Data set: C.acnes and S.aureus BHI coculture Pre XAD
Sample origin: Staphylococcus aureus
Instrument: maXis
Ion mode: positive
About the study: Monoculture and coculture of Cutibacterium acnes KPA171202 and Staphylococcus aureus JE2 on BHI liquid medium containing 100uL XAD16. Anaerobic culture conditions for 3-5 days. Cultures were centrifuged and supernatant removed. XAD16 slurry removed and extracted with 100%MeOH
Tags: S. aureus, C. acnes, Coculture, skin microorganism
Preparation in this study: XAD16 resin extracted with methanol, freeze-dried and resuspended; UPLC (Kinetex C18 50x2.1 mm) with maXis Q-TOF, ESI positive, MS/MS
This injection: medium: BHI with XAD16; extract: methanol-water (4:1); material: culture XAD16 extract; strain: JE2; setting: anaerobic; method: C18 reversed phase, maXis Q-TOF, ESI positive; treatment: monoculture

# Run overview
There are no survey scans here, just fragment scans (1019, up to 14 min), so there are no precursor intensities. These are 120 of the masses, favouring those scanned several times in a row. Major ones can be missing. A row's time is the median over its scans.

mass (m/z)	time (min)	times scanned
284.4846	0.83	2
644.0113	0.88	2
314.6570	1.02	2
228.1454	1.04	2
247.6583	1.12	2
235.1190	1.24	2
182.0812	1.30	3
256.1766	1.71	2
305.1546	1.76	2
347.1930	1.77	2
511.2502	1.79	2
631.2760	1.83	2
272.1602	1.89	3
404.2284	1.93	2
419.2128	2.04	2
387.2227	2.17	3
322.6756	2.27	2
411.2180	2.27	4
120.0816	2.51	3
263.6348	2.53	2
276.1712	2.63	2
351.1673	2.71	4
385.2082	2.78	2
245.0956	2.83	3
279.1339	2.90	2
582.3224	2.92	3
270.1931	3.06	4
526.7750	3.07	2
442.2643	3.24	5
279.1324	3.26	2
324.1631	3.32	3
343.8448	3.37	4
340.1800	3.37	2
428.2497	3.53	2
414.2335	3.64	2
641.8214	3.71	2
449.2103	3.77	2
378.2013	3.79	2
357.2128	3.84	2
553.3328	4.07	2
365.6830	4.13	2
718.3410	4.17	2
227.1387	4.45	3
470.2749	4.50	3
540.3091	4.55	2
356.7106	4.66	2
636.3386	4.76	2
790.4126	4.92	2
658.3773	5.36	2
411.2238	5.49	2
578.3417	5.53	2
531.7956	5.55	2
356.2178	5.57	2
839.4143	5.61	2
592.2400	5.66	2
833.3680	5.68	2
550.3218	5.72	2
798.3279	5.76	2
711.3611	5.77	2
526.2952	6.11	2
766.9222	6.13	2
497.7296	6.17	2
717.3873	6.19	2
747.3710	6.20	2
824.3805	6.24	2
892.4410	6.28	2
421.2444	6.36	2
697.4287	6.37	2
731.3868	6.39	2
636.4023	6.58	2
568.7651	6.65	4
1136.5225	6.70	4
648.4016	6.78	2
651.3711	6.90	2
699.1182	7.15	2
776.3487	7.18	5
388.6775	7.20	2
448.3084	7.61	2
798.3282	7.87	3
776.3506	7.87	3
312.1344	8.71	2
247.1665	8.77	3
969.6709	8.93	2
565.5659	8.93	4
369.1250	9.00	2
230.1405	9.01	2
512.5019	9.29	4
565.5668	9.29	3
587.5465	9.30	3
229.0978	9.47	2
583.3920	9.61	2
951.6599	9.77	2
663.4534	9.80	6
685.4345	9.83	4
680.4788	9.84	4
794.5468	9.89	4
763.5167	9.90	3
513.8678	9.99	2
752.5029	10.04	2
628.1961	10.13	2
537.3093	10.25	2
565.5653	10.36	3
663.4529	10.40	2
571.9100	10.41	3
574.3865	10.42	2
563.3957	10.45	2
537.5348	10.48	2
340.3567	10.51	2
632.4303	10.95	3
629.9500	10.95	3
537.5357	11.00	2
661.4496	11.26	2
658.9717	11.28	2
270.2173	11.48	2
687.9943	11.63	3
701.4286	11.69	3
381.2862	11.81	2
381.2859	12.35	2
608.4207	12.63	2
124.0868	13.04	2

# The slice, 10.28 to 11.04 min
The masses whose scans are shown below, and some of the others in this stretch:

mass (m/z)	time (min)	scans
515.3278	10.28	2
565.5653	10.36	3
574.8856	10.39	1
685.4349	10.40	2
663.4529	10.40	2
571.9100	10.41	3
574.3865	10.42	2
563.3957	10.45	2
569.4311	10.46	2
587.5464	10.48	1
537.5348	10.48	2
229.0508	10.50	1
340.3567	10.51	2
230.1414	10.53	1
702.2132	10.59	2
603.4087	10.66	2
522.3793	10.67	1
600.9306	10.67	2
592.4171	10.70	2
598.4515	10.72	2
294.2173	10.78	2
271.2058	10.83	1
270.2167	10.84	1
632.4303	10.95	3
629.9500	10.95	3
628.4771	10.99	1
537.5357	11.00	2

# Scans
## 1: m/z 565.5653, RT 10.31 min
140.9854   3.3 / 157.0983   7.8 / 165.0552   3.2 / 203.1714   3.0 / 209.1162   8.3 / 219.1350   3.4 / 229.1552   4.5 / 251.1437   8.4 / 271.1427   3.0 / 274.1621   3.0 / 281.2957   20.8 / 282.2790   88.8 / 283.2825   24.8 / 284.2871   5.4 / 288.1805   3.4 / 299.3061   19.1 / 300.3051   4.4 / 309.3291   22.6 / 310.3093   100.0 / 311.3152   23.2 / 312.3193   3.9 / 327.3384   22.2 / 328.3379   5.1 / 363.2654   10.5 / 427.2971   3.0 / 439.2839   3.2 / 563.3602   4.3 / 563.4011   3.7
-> Likely N-[2-(hexadecanoylamino)ethyl]octadecanamide, CCCCCCCCCCCCCCCCCC(=O)NCCNC(=O)CCCCCCCCCCCCCCC or a close isomer (C36H72N2O2, [M+H]+). A better scan would help confirm this.
Fragment ions:
  m/z 281.2957 C18H37N2+
  m/z 282.2790 C18H36NO+
  m/z 299.3061 C18H39N2O+
  m/z 310.3093 C20H40NO+
  m/z 327.3384 C20H43N2O+

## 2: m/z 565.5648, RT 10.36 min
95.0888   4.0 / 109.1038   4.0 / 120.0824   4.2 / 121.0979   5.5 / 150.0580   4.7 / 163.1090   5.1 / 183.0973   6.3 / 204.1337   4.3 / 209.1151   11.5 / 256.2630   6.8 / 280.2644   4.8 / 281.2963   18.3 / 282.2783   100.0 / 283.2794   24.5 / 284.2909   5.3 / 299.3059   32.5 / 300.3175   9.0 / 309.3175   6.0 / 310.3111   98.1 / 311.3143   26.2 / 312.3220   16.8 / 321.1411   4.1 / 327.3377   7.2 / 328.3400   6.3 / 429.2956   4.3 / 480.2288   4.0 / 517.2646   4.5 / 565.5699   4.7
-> [M+H]+ of C36H72N2O2; a weak lead is N-[2-(hexadecanoylamino)ethyl]octadecanamide, CCCCCCCCCCCCCCCCCC(=O)NCCNC(=O)CCCCCCCCCCCCCCC or something close to it. Likely class: Fatty Acyls.
Candidates for C36H72N2O2 [M+H]+, with the chance of each:
  N-[2-(hexadecanoylamino)ethyl]octadecanamide, CCCCCCCCCCCCCCCCCC(=O)NCCNC(=O)CCCCCCCCCCCCCCC, p=0.45
  something else, p=0.55
Fragment ions:
  m/z 121.0979 C4H13N2O2+
  m/z 256.2630 C16H34NO+
  m/z 280.2644 C18H34NO+
  m/z 281.2963 C18H37N2+
  m/z 282.2783 C18H36NO+
  m/z 299.3059 C18H39N2O+
  m/z 310.3111 C20H40NO+
  m/z 327.3377 C20H43N2O+
  m/z 565.5699 precursor

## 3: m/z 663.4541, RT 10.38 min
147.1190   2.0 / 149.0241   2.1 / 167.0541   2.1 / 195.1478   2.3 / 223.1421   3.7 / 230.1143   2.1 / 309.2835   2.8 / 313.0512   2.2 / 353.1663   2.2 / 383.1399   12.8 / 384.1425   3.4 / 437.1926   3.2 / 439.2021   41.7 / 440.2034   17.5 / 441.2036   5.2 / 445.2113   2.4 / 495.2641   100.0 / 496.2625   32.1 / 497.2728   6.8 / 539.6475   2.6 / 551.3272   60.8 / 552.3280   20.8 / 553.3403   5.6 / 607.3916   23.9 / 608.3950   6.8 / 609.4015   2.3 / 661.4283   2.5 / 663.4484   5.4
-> Putatively Tris(2,4-di-tert-butylphenyl)phosphate (C42H63O4P, [M+H]+): CC(C)(C)c1ccc(OP(=O)(Oc2ccc(C(C)(C)C)cc2C(C)(C)C)Oc2ccc(C(C)(C)C)cc2C(C)(C)C)c(C(C)(C)C)c1.
Fragment ions:
  m/z 383.1399 C22H24O4P+
  m/z 439.2021 C26H32O4P+
  m/z 495.2641 C30H40O4P+
  m/z 551.3272 C34H48O4P+
  m/z 607.3916 C38H56O4P+ (loss of C4H8)
  m/z 663.4484 precursor

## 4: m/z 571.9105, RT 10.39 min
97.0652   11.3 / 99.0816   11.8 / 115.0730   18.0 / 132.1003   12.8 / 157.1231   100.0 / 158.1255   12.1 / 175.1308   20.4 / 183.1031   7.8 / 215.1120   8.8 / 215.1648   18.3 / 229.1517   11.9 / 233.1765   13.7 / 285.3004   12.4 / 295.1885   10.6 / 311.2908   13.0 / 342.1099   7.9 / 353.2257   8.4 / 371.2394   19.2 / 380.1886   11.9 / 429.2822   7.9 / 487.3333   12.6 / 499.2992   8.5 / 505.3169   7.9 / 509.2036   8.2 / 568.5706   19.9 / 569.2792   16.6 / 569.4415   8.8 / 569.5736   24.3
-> By mass alone: 157.1231 C9H17O2+, 97.0652 C6H9O+.

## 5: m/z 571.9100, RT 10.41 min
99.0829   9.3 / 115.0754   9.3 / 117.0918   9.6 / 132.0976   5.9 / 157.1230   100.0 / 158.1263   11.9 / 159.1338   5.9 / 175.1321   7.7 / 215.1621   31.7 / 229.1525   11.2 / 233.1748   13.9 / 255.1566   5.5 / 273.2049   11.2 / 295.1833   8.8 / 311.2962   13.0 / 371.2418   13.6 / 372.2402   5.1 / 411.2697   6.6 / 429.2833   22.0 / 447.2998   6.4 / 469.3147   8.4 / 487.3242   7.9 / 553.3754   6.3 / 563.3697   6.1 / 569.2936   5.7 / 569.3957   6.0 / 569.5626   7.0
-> By mass alone: 157.1230 C9H17O2+, 117.0918 C6H13O2+, 115.0754 C6H11O2+.

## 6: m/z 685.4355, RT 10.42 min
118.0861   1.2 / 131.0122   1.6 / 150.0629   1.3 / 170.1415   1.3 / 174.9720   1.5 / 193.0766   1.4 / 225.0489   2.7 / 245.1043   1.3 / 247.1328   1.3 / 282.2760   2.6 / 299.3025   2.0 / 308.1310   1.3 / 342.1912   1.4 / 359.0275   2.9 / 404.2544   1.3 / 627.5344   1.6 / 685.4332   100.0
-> Elutes with scan 3, and together they fit one molecule, C42H63O4P, as [M+H]+ there and [M+Na]+ here. So this ion is probably C42H63NaO4P+.

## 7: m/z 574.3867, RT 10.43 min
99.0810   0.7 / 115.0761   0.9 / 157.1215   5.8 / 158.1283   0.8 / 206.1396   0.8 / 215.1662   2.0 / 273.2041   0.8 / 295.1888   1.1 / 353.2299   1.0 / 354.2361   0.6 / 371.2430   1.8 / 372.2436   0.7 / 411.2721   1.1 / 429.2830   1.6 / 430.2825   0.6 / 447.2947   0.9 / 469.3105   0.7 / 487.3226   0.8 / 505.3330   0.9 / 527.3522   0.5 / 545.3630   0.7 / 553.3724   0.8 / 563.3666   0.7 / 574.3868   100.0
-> By mass alone: 158.1283 C7H16N3O+, 115.0761 C6H11O2+, 99.0810 C6H11O+.

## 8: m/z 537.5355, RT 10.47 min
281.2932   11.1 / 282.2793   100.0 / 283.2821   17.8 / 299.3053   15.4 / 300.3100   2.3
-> [M+H]+ of C34H68N2O2; a weak lead is N-[2-(hexadecanoylamino)ethyl]hexadecanamide, CCCCCCCCCCCCCCCC(=O)NCCNC(=O)CCCCCCCCCCCCCCC or something close to it.
Fragment ions:
  m/z 282.2793 C18H36NO+
  m/z 299.3053 C18H39N2O+

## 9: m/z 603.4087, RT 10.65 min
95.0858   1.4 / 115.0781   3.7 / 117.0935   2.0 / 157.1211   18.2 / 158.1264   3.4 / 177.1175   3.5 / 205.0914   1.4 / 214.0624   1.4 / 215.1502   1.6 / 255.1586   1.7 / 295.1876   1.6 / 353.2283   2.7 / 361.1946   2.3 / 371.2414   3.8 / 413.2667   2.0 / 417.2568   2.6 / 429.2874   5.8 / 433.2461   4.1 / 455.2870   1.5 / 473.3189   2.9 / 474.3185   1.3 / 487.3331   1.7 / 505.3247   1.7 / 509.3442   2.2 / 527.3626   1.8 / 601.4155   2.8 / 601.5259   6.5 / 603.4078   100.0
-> Ion formula probably C30H60NaO10+. A better scan would help confirm this.

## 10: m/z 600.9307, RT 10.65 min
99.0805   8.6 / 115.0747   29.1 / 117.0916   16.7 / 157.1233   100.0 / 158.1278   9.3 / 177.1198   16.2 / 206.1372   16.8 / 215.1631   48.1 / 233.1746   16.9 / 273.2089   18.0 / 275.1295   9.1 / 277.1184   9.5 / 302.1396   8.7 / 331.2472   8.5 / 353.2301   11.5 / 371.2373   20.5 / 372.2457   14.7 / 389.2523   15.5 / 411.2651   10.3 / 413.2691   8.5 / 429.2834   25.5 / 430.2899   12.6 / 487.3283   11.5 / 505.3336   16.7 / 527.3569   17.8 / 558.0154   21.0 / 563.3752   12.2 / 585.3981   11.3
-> By mass alone: 117.0916 C6H13O2+, 99.0805 C6H11O+.

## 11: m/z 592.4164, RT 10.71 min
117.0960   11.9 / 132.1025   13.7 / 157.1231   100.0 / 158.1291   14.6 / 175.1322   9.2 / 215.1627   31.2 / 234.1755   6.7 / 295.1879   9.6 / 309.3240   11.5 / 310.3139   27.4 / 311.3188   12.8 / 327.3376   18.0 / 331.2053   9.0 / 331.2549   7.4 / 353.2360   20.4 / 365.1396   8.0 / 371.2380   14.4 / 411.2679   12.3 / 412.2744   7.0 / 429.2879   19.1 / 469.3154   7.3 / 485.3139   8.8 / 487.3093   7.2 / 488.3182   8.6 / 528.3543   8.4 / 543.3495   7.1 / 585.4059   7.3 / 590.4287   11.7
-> By mass alone: 157.1231 C9H17O2+, 132.1025 C6H14NO2+.

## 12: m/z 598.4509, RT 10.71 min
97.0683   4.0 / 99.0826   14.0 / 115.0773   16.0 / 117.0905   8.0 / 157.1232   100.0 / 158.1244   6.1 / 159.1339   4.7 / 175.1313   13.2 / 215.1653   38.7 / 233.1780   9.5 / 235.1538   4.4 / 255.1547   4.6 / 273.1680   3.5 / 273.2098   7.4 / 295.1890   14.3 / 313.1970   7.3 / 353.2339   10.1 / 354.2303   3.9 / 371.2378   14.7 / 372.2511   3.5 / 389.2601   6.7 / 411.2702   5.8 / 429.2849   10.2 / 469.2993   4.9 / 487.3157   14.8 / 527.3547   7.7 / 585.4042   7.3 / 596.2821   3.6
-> Ion formula probably C30H64NO10+. A better scan would help confirm this.
Fragment ions:
  m/z 117.0905 C6H13O2+
  m/z 157.1232 C9H17O2+
  m/z 215.1653 C12H23O3+
  m/z 235.1538 C11H23O5+
  m/z 295.1890 C17H27O4+
  m/z 469.2993 C22H45O10+

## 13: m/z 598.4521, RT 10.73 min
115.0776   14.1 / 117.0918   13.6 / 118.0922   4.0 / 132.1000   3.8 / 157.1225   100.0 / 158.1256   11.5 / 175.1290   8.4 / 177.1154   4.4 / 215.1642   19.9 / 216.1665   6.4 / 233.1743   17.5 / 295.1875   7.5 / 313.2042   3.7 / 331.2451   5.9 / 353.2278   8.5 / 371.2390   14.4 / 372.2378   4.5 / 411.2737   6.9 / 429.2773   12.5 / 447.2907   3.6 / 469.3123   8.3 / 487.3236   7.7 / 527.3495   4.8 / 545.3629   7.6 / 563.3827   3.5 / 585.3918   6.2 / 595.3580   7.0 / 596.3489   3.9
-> Ion formula probably C30H64NO10+.
Fragment ions:
  m/z 117.0918 C6H13O2+
  m/z 157.1225 C9H17O2+
  m/z 215.1642 C12H23O3+
  m/z 233.1743 C12H25O4+

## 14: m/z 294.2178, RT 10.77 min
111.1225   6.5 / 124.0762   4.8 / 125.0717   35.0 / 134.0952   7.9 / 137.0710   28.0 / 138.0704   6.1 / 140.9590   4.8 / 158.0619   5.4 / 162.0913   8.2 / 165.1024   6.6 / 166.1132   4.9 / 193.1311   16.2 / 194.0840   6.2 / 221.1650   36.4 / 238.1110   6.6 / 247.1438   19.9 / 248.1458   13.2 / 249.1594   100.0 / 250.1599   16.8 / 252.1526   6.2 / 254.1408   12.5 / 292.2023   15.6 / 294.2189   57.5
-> Ion formula probably C16H28N3O2+.
Fragment ions:
  m/z 124.0762 C7H10NO+
  m/z 125.0717 C6H9N2O+
  m/z 137.0710 C7H9N2O+
  m/z 162.0913 C10H12NO+
  m/z 165.1024 C9H13N2O+
  m/z 221.1650 C13H21N2O+ (loss of C3H7NO)
  m/z 249.1594 C14H21N2O2+ (loss of C2H7N)
  m/z 294.2189 precursor

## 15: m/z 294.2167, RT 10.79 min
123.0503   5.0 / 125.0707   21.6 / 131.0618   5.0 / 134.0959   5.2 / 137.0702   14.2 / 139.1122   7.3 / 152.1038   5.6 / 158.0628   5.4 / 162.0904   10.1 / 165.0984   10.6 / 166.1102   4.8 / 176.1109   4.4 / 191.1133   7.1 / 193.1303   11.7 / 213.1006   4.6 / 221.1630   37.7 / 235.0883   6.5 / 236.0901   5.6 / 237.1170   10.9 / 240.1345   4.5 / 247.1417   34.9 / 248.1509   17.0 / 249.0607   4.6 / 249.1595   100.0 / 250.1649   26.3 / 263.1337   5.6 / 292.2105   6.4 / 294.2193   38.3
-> Losses from the precursor: C2H7N to 249.1595. By mass alone: 139.1122 C9H15O+, 134.0959 C9H12N+.

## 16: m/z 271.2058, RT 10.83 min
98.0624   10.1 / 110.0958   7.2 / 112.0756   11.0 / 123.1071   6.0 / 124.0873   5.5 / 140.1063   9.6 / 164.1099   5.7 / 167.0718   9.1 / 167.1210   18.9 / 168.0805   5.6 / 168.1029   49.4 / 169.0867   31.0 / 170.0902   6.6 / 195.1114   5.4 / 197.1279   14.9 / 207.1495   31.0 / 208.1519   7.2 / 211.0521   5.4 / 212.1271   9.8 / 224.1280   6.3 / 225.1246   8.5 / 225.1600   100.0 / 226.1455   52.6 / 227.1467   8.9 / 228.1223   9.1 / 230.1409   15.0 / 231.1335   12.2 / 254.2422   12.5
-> Not annotated.

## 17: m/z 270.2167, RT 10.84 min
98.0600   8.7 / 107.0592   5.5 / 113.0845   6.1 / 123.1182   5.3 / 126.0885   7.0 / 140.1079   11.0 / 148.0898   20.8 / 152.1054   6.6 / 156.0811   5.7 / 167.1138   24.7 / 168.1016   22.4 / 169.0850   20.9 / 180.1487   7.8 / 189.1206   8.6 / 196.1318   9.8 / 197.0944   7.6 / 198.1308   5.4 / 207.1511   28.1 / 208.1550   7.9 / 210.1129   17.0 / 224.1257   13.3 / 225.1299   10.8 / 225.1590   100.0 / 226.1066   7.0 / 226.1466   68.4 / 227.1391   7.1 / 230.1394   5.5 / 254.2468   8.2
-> Losses from the precursor: C2H7N to 225.1590. By mass alone: 98.0600 C5H8NO+.

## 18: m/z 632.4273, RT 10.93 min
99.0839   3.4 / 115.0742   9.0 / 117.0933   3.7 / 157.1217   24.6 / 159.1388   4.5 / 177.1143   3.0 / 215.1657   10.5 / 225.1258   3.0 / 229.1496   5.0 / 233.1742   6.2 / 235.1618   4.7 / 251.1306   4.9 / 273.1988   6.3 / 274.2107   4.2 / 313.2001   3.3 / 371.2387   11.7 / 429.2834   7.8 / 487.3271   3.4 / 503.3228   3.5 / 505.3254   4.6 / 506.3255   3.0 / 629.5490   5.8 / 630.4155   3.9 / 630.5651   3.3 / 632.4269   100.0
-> Ion formula probably C33H63NO8P+.
Candidates for C33H62NO8P [M+H]+, with the chance of each:
  CCCCCCC=CCC=CCCCCCCCC(=O)NCCOP(=O)(O)OCC(O)COC(=O)CCCCCCCC, p=0.17
  something else, p=0.83
Fragment ions:
  m/z 157.1217 C9H17O2+
  m/z 159.1388 C9H19O2+
  m/z 215.1657 C15H21N+•
  m/z 225.1258 C9H22O4P+
  m/z 233.1742 C12H25O4+
  m/z 251.1306 C17H17NO+•
  m/z 313.2001 C17H29O5+
  m/z 506.3255 C25H49NO7P+
  m/z 632.4269 precursor

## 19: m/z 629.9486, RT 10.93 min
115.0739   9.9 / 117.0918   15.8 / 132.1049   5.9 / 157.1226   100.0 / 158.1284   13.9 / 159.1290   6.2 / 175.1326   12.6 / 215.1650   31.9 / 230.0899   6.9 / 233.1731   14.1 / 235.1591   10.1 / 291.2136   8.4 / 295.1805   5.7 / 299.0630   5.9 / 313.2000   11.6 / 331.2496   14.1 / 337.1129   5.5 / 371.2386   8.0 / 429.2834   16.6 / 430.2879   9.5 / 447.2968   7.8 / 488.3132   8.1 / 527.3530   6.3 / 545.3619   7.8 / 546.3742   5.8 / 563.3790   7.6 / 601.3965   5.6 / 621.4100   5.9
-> By mass alone: 157.1226 C9H17O2+, 117.0918 C6H13O2+.

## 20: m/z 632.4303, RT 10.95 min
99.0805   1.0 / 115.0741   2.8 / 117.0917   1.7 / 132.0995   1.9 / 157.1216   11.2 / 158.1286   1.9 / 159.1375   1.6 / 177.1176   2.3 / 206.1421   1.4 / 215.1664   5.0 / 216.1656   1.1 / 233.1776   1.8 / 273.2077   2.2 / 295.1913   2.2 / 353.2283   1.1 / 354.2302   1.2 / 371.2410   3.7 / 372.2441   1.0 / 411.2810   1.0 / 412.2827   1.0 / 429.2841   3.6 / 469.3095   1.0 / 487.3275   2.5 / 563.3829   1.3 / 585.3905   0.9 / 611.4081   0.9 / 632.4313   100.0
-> By mass alone: 158.1286 C7H16N3O+, 117.0917 C6H13O2+, 99.0805 C6H11O+. Formula candidates: C32H62N3O7S+ 0.23.

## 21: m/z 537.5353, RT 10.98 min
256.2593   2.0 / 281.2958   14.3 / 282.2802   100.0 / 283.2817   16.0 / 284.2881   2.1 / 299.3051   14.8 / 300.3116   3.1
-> [M+H]+ of C34H68N2O2; a weak lead is N-[2-(hexadecanoylamino)ethyl]hexadecanamide, CCCCCCCCCCCCCCCC(=O)NCCNC(=O)CCCCCCCCCCCCCCC or something close to it. A better scan would help confirm this.
Fragment ions:
  m/z 281.2958 C18H37N2+
  m/z 282.2802 C18H36NO+
  m/z 299.3051 C18H39N2O+

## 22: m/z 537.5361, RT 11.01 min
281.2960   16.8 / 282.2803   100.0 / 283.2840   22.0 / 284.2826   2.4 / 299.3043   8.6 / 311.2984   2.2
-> [M+H]+ of C34H68N2O2; a weak lead is N-[2-(hexadecanoylamino)ethyl]hexadecanamide, CCCCCCCCCCCCCCCC(=O)NCCNC(=O)CCCCCCCCCCCCCCC or something close to it.
Fragment ions:
  m/z 281.2960 C18H37N2+
  m/z 282.2803 C18H36NO+
  m/z 299.3043 C18H39N2O+

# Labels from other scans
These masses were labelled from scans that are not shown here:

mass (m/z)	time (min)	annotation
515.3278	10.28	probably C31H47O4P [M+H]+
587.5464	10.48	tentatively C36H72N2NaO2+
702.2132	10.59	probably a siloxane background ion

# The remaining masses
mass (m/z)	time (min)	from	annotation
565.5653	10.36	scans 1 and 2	likely N-[2-(hexadecanoylamino)ethyl]octadecanamide or an isomer, C36H72N2O2 [M+H]+, usually a lab contaminant
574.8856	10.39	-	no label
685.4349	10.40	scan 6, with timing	probably [M+Na]+ of the molecule that gives 663.4529 (putatively Tris(2,4-di-tert-butylphenyl)phosphate), usually a lab contaminant
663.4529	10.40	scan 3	putatively Tris(2,4-di-tert-butylphenyl)phosphate, C42H63O4P [M+H]+, usually a lab contaminant
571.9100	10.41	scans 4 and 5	no label
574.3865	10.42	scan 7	no label
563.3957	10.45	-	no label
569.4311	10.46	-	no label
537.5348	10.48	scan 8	tentatively N-[2-(hexadecanoylamino)ethyl]hexadecanamide or an isomer, C34H68N2O2 [M+H]+, usually a lab contaminant
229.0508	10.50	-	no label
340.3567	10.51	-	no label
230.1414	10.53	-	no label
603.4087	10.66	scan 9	tentatively C30H60NaO10+
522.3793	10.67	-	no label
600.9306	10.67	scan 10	no label
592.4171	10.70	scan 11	no label
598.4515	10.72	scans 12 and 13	tentatively C30H64NO10+
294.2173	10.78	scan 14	tentatively C16H28N3O2+
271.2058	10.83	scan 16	no label
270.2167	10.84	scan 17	no label
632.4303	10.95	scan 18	tentatively C33H63NO8P+
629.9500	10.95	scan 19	no label
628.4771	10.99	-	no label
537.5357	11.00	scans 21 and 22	tentatively N-[2-(hexadecanoylamino)ethyl]hexadecanamide or an isomer, C34H68N2O2 [M+H]+, usually a lab contaminant

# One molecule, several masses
- At 10.40 min, 2 masses probably come from one molecule, putatively Tris(2,4-di-tert-butylphenyl)phosphate (C42H63O4P), usually a lab contaminant: 663.4529 [M+H]+ and 685.4349 [M+Na]+.